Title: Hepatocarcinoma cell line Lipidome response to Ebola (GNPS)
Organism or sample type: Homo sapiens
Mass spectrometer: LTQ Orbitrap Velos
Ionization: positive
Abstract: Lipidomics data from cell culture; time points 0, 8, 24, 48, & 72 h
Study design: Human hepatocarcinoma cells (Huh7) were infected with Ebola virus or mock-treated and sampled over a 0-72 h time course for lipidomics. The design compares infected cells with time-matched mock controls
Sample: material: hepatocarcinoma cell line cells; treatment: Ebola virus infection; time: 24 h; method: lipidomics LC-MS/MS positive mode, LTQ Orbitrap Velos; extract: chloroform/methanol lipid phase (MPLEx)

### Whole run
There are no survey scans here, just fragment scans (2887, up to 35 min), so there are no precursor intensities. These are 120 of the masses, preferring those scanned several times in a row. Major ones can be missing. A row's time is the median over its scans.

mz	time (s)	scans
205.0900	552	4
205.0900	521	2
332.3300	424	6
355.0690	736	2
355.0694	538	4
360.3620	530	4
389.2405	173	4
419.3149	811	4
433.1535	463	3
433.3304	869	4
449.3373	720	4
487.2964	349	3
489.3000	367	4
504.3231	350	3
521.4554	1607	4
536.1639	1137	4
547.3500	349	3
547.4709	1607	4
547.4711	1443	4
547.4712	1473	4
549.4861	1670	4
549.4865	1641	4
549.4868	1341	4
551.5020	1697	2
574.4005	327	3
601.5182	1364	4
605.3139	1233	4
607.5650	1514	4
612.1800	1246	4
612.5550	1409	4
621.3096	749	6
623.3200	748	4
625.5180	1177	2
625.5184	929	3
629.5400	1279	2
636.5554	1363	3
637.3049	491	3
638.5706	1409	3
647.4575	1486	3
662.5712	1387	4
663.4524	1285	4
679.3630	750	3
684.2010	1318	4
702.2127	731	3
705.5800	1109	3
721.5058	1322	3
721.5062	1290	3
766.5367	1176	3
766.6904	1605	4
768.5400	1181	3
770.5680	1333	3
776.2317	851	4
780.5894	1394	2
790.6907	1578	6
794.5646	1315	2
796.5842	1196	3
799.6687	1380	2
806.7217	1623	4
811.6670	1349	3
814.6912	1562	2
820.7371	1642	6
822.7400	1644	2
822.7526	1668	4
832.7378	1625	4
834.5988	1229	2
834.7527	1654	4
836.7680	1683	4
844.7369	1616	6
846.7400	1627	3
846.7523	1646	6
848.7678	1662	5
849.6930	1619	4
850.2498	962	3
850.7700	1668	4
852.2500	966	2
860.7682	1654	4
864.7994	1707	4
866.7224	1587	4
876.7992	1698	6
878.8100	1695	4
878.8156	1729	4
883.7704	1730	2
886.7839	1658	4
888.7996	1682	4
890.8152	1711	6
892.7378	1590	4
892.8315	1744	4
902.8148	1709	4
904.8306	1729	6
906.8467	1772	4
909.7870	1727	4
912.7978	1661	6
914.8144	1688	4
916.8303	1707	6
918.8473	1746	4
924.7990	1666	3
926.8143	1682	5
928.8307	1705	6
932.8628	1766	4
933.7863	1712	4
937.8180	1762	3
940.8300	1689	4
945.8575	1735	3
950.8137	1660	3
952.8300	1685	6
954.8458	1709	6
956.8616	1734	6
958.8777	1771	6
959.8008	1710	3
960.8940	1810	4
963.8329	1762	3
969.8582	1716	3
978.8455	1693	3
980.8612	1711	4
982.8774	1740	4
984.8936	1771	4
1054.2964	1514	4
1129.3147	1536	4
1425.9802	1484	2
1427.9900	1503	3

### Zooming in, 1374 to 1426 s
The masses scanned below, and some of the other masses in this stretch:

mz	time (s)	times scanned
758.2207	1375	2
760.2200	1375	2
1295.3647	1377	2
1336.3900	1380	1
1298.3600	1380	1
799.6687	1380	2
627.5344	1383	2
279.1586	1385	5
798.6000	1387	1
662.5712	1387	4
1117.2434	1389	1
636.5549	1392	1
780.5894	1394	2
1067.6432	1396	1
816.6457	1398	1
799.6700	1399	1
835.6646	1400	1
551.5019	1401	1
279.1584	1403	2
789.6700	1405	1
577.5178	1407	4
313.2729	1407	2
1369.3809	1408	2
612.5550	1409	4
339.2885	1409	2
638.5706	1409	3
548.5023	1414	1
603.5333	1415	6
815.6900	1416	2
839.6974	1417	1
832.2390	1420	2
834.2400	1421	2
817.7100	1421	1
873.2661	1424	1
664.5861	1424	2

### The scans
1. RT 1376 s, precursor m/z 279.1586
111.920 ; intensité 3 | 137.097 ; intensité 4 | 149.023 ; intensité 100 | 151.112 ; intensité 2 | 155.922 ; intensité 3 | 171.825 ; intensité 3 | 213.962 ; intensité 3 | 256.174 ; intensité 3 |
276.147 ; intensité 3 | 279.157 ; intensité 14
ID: Likely formula C16H22O4 ([M+H]+, ion C16H23O4+). Estimated probability 0.97.
Peak formulas, by exact mass:
279.157 C16H23O4+ precursor
149.023 C8H5O3+
137.097 C9H13O+

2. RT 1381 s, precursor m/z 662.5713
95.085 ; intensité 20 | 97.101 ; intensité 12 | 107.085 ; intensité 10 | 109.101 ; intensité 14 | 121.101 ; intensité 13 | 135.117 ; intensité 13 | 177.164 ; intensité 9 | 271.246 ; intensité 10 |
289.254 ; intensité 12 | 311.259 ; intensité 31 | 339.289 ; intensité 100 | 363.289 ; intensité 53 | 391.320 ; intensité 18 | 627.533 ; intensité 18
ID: Fragments are those of a diacylglycerol. Mass fits DG 38:4, C41H72O5, as [M+NH4]+. Only the total of carbons and double bonds is known.
Peak formulas, by exact mass:
627.533 C41H71O4+ (loss of H2O + NH3)
391.320 C25H43O3+
363.289 C23H39O3+
339.289 C21H39O3+
311.259 C19H35O3+
177.164 C13H21+
135.117 C10H15+
121.101 C9H13+
109.101 C8H13+
107.085 C8H11+
97.101 C7H13+
95.085 C7H11+

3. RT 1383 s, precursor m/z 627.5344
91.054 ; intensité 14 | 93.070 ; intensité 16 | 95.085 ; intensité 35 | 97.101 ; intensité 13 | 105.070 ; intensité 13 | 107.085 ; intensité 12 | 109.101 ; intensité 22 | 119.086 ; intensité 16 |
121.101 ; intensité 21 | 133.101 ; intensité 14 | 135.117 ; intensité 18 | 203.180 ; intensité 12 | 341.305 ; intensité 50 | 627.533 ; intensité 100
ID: Likely formula C41H72O5 ([M+H-H2O]+, ion C41H71O4+). Estimated probability 0.93. Likely class: Glycerolipids.
Peak formulas, by exact mass:
627.533 C41H71O4+ precursor
341.305 C21H41O3+
203.180 C15H23+
135.117 C10H15+
133.101 C10H13+
121.101 C9H13+
119.086 C9H11+
109.101 C8H13+
107.085 C8H11+
105.070 C8H9+
97.101 C7H13+
95.085 C7H11+
93.070 C7H9+
91.054 C7H7+

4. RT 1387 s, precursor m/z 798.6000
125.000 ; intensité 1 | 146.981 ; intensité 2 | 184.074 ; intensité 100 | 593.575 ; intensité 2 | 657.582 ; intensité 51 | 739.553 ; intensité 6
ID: Composition C45H85NO8P+; not identified further. Estimated probability 0.99.
Peak formulas, by exact mass:
657.582 C43H77O4+
184.074 C5H15NO4P+

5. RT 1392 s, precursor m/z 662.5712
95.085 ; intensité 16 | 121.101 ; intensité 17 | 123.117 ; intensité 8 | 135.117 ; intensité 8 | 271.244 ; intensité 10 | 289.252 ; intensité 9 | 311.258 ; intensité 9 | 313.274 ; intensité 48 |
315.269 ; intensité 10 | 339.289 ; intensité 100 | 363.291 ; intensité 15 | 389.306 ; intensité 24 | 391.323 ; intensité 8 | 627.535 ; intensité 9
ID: Level 3: DG 38:4 | C41H72O5 | [M+NH4]+. Only the total of carbons and double bonds is known.
Peak formulas, by exact mass:
627.535 C41H71O4+ (loss of H2O + NH3)
389.306 C25H41O3+
363.291 C23H39O3+
339.289 C21H39O3+
315.269 C22H35O+
313.274 C19H37O3+
311.258 C19H35O3+
289.252 C20H33O+
135.117 C10H15+
123.117 C9H15+
121.101 C9H13+
95.085 C7H11+

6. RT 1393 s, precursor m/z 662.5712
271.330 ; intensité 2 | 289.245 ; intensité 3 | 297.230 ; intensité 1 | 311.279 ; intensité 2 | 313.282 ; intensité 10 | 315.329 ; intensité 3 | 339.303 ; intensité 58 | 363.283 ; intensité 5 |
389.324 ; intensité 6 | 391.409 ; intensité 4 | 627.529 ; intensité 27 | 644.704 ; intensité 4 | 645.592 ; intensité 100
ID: Tentative composition C41H76NO5+. A better scan would help confirm this. Much of the strong signal is not assigned to this ion.

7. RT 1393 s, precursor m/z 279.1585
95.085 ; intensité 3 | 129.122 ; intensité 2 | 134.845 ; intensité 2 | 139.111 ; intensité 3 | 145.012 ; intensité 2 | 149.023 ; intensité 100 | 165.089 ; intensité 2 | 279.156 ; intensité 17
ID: Likely formula C16H22O4 ([M+H]+, ion C16H23O4+). Estimated probability 0.96.
Peak formulas, by exact mass:
149.023 C8H5O3+

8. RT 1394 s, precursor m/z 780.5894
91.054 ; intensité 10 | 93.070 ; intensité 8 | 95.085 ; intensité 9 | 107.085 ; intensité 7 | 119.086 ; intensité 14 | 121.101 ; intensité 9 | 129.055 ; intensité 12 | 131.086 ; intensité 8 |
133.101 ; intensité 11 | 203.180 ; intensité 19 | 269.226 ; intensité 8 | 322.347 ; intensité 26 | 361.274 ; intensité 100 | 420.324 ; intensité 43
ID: Composition C45H83NO7P+; not identified further. Estimated probability 1.00. Likely class: Glycerophospholipids.
Peak formulas, by exact mass:
420.324 C22H47NO4P+
361.274 C23H37O3+
322.347 C22H44N+
269.226 C20H29+
203.180 C15H23+
133.101 C10H13+
131.086 C10H11+
129.055 C6H9O3+
121.101 C9H13+
119.086 C9H11+
107.085 C8H11+
95.085 C7H11+
93.070 C7H9+
91.054 C7H7+

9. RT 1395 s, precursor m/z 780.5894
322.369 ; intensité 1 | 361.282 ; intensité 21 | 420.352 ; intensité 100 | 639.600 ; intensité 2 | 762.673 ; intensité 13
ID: Tentative composition C45H83NO7P+. Estimated probability 0.80. Likely class: Glycerophospholipids. A better scan would help confirm this.

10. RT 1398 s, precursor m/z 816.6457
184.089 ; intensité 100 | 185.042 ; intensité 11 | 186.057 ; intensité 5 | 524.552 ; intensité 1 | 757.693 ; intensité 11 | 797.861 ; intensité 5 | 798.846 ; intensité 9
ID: Likely formula C46H90NO8P ([M+H]+, ion C46H91NO8P+). Estimated probability 0.88. Likely class: Glycerophospholipids. A better scan would help confirm this.

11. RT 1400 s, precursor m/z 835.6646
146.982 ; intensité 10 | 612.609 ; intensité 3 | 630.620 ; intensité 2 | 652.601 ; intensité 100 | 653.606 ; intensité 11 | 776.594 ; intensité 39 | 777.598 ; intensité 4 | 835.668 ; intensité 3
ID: Lipid SM 42:2;O2 (C47H93N2O6P, [M+Na]+); chains and positions are not fixed. Estimated probability 0.94.
Peak formulas, by exact mass:
835.668 C47H93N2NaO6P+ precursor
776.594 C44H84NNaO6P+ (loss of C3H9N)
146.982 C2H5NaO4P+

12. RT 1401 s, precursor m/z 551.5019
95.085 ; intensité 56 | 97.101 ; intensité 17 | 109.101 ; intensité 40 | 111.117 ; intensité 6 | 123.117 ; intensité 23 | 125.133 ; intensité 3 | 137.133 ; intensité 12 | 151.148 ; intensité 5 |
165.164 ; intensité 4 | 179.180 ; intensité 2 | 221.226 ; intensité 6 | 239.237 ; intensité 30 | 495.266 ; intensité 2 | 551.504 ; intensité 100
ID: Composition C35H67O4+; not identified further. Estimated probability 1.00.
Peak formulas, by exact mass:
551.504 C35H67O4+ precursor
239.237 C16H31O+
221.226 C16H29+
165.164 C12H21+
151.148 C11H19+
137.133 C10H17+
125.133 C9H17+
123.117 C9H15+
111.117 C8H15+
109.101 C8H13+
97.101 C7H13+
95.085 C7H11+

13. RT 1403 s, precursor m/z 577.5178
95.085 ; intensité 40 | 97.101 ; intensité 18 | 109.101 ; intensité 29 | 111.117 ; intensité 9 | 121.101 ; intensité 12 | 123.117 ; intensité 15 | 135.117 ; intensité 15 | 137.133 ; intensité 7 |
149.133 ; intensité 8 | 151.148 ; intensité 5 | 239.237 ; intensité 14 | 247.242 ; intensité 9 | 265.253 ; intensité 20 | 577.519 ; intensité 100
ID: Composition C37H69O4+; not identified further. Estimated probability 1.00.
Peak formulas, by exact mass:
577.519 C37H69O4+ precursor
265.253 C18H33O+
247.242 C18H31+
239.237 C16H31O+
151.148 C11H19+
149.133 C11H17+
137.133 C10H17+
135.117 C10H15+
123.117 C9H15+
121.101 C9H13+
111.117 C8H15+
109.101 C8H13+
97.101 C7H13+
95.085 C7H11+

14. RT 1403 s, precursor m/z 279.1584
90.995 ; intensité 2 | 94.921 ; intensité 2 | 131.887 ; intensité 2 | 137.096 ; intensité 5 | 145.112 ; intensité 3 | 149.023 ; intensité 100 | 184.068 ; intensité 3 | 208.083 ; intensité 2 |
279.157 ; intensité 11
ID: Likely formula C16H22O4 ([M+H]+, ion C16H23O4+). Estimated probability 0.97.
Peak formulas, by exact mass:
279.157 C16H23O4+ precursor
149.023 C8H5O3+
137.096 C9H13O+

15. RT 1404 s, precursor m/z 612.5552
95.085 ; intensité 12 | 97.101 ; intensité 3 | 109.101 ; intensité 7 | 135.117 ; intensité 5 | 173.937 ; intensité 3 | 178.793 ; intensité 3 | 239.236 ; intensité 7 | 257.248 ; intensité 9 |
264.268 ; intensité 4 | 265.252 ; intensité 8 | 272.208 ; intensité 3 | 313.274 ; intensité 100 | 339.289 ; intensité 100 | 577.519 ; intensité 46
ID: The fragments point to diacylglycerol: DG 16:0_18:1, C37H70O5, [M+NH4]+. Chain lengths come from the fragments; sn-positions and double-bond positions are open.
Peak formulas, by exact mass:
577.519 C37H69O4+ (loss of H2O + NH3)
339.289 C21H39O3+
313.274 C19H37O3+
265.252 C18H33O+
257.248 C16H33O2+
135.117 C10H15+
109.101 C8H13+
95.085 C7H11+

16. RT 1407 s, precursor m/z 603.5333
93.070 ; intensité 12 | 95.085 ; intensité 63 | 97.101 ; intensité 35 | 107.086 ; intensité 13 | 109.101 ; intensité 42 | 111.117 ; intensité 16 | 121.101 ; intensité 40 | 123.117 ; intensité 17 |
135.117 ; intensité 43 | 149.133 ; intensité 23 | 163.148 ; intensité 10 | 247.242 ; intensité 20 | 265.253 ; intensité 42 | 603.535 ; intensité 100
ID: Composition C39H71O4+; not identified further. Estimated probability 1.00. Likely class: Glycerolipids.
Peak formulas, by exact mass:
603.535 C39H71O4+ precursor
265.253 C18H33O+
247.242 C18H31+
163.148 C12H19+
149.133 C11H17+
135.117 C10H15+
123.117 C9H15+
121.101 C9H13+
111.117 C8H15+
109.101 C8H13+
107.086 C8H11+
97.101 C7H13+
95.085 C7H11+
93.070 C7H9+

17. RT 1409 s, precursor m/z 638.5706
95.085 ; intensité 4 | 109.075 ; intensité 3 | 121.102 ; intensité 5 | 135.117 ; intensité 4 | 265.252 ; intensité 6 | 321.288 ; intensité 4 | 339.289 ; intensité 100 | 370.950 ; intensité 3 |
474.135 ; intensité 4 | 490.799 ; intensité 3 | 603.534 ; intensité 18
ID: [M+NH4]+ of DG 18:1_18:1, C39H72O5 (rule-based lipid annotation). Double-bond positions are not determined.
Peak formulas, by exact mass:
603.534 C39H71O4+ (loss of H2O + NH3)
339.289 C21H39O3+
265.252 C18H33O+
135.117 C10H15+
121.102 C9H13+

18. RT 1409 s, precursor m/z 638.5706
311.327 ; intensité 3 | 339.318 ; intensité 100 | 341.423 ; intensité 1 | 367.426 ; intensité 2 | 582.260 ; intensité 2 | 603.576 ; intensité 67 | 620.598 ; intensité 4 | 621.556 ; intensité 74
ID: Tentative composition C39H76NO5+. A better scan would help confirm this. Much of the strong signal is not assigned to this ion.

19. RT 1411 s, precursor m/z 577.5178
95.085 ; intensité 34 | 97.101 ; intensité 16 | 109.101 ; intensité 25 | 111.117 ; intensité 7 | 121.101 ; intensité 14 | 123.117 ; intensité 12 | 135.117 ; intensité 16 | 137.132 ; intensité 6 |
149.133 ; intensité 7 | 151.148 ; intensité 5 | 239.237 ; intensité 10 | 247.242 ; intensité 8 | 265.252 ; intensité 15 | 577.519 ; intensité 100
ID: Composition C37H69O4+; not identified further. Estimated probability 1.00.
Peak formulas, by exact mass:
577.519 C37H69O4+ precursor
265.252 C18H33O+
247.242 C18H31+
239.237 C16H31O+
151.148 C11H19+
149.133 C11H17+
137.132 C10H17+
135.117 C10H15+
123.117 C9H15+
121.101 C9H13+
111.117 C8H15+
109.101 C8H13+
97.101 C7H13+
95.085 C7H11+

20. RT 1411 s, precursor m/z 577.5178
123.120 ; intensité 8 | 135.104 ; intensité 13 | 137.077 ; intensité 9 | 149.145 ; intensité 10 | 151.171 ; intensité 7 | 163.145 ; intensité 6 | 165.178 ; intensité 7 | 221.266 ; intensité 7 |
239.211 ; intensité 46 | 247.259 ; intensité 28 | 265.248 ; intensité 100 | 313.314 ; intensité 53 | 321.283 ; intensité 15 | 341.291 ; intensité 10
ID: Tentative composition C37H69O4+. A better scan would help confirm this. Much of the strong signal is not assigned to this ion.

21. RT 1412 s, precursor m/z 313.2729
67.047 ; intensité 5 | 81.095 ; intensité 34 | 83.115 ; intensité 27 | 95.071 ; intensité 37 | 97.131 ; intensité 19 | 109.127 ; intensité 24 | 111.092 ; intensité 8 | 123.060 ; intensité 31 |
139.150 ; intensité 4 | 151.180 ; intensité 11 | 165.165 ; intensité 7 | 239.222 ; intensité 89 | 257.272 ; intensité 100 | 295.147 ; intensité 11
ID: Tentative composition C19H37O3+. A better scan would help confirm this. Much of the strong signal is not assigned to this ion.

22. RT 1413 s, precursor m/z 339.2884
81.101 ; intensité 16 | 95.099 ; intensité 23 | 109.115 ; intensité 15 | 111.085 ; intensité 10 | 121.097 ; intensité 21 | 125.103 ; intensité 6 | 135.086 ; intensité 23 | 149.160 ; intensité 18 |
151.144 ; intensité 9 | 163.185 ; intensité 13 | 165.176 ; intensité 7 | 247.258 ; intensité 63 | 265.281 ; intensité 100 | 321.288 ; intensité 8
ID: Tentative composition C21H39O3+. A better scan would help confirm this. Much of the strong signal is not assigned to this ion.

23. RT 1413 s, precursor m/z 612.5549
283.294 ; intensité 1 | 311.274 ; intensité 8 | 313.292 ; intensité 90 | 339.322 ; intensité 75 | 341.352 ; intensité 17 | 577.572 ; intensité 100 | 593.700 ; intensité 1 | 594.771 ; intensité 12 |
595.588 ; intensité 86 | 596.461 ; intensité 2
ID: Tentative composition C37H74NO5+. A better scan would help confirm this. Much of the strong signal is not assigned to this ion.

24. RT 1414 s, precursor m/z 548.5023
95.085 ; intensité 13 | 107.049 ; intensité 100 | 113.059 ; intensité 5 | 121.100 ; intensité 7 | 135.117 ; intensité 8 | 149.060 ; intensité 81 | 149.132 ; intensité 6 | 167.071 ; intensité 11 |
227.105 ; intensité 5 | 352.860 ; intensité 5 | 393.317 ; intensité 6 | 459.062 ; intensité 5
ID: Tentatively Irganox 1076, CCCCCCCCCCCCCCCCCCOC(=O)CCc1cc(C(C)(C)C)c(O)c(C(C)(C)C)c1 or a related isomer (C35H62O3, [M+NH4]+). Estimated probability 0.53. Likely class: Fatty Acyls.
Peak formulas, by exact mass:
167.071 C9H11O3+
149.132 C11H17+
149.060 C9H9O2+
135.117 C10H15+
121.100 C9H13+
113.059 C6H9O2+
107.049 C7H7O+
95.085 C7H11+

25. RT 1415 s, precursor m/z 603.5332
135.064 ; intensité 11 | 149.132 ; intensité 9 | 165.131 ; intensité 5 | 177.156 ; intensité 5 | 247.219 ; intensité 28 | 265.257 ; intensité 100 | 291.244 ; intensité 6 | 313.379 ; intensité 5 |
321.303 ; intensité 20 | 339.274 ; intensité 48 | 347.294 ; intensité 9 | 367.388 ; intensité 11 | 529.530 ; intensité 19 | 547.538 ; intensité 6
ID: Tentative composition C39H71O4+. Much of the strong signal is not assigned to this ion.

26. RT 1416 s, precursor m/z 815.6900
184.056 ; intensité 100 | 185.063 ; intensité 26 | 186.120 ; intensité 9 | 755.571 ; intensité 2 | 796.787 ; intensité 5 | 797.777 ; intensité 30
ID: Tentative composition C47H94N2O6P+. What was isolated is the M+2 isotope of that ion.

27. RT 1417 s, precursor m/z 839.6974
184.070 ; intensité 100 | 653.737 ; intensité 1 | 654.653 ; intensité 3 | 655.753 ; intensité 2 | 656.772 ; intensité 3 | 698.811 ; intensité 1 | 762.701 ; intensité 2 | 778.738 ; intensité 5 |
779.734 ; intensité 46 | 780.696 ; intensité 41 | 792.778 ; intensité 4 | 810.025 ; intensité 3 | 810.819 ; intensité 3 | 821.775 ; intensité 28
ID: Tentative composition C49H96N2O6P+. A better scan would help confirm this.

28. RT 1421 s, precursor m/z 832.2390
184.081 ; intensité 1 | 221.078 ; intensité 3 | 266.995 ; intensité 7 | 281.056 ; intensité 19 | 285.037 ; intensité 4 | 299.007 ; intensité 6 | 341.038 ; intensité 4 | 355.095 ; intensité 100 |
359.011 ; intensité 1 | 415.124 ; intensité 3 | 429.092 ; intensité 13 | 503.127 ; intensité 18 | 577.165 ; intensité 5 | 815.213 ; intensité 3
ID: Likely siloxane background ion. A better scan would help confirm this. Estimated probability 0.93.

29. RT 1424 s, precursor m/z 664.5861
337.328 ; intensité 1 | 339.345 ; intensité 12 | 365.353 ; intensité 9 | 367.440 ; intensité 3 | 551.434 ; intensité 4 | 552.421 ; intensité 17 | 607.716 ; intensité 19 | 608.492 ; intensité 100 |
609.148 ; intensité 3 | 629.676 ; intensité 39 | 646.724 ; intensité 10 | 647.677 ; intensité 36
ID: Tentative composition C41H78NO5+. A better scan would help confirm this. Much of the strong signal is not assigned to this ion.

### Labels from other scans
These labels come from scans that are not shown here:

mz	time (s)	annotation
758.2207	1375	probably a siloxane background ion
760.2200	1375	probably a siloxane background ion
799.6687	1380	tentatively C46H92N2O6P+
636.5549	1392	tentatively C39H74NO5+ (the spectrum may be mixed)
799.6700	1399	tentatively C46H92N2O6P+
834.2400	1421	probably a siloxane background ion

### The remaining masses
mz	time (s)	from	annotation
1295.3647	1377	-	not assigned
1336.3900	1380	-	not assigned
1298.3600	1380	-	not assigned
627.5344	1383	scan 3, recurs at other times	probably C41H72O5 [M+H-H2O]+ (perhaps background, or a peak's tail)
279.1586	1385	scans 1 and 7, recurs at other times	probably C16H22O4 [M+H]+ (perhaps background, or a peak's tail)
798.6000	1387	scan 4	C45H85NO8P+
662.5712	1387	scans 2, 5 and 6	DG 38:4, C41H72O5 [M+NH4]+
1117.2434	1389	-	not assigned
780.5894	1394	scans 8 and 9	C45H83NO7P+
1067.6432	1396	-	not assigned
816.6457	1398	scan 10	probably C46H90NO8P [M+H]+
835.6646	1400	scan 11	SM 42:2;O2, C47H93N2O6P [M+Na]+
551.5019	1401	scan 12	C35H67O4+
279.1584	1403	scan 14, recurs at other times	probably C16H22O4 [M+H]+ (perhaps background, or a peak's tail)
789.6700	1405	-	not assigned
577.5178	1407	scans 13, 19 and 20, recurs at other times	C37H69O4+ (perhaps background, or a peak's tail)
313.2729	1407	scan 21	tentatively C19H37O3+ (the spectrum may be mixed)
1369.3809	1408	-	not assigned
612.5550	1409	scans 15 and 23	DG 16:0_18:1, C37H70O5 [M+NH4]+
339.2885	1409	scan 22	tentatively C21H39O3+ (the spectrum may be mixed)
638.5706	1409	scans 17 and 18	DG 18:1_18:1, C39H72O5 [M+NH4]+
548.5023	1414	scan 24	tentatively Irganox 1076 or an isomer, C35H62O3 [M+NH4]+, usually a lab contaminant
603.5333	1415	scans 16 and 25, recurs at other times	C39H71O4+ (perhaps background, or a peak's tail)
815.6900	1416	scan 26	perhaps an isotope peak of C47H94N2O6P+
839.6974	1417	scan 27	tentatively C49H96N2O6P+
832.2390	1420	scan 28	probably a siloxane background ion
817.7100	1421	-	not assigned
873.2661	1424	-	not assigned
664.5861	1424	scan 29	tentatively C41H78NO5+ (the spectrum may be mixed)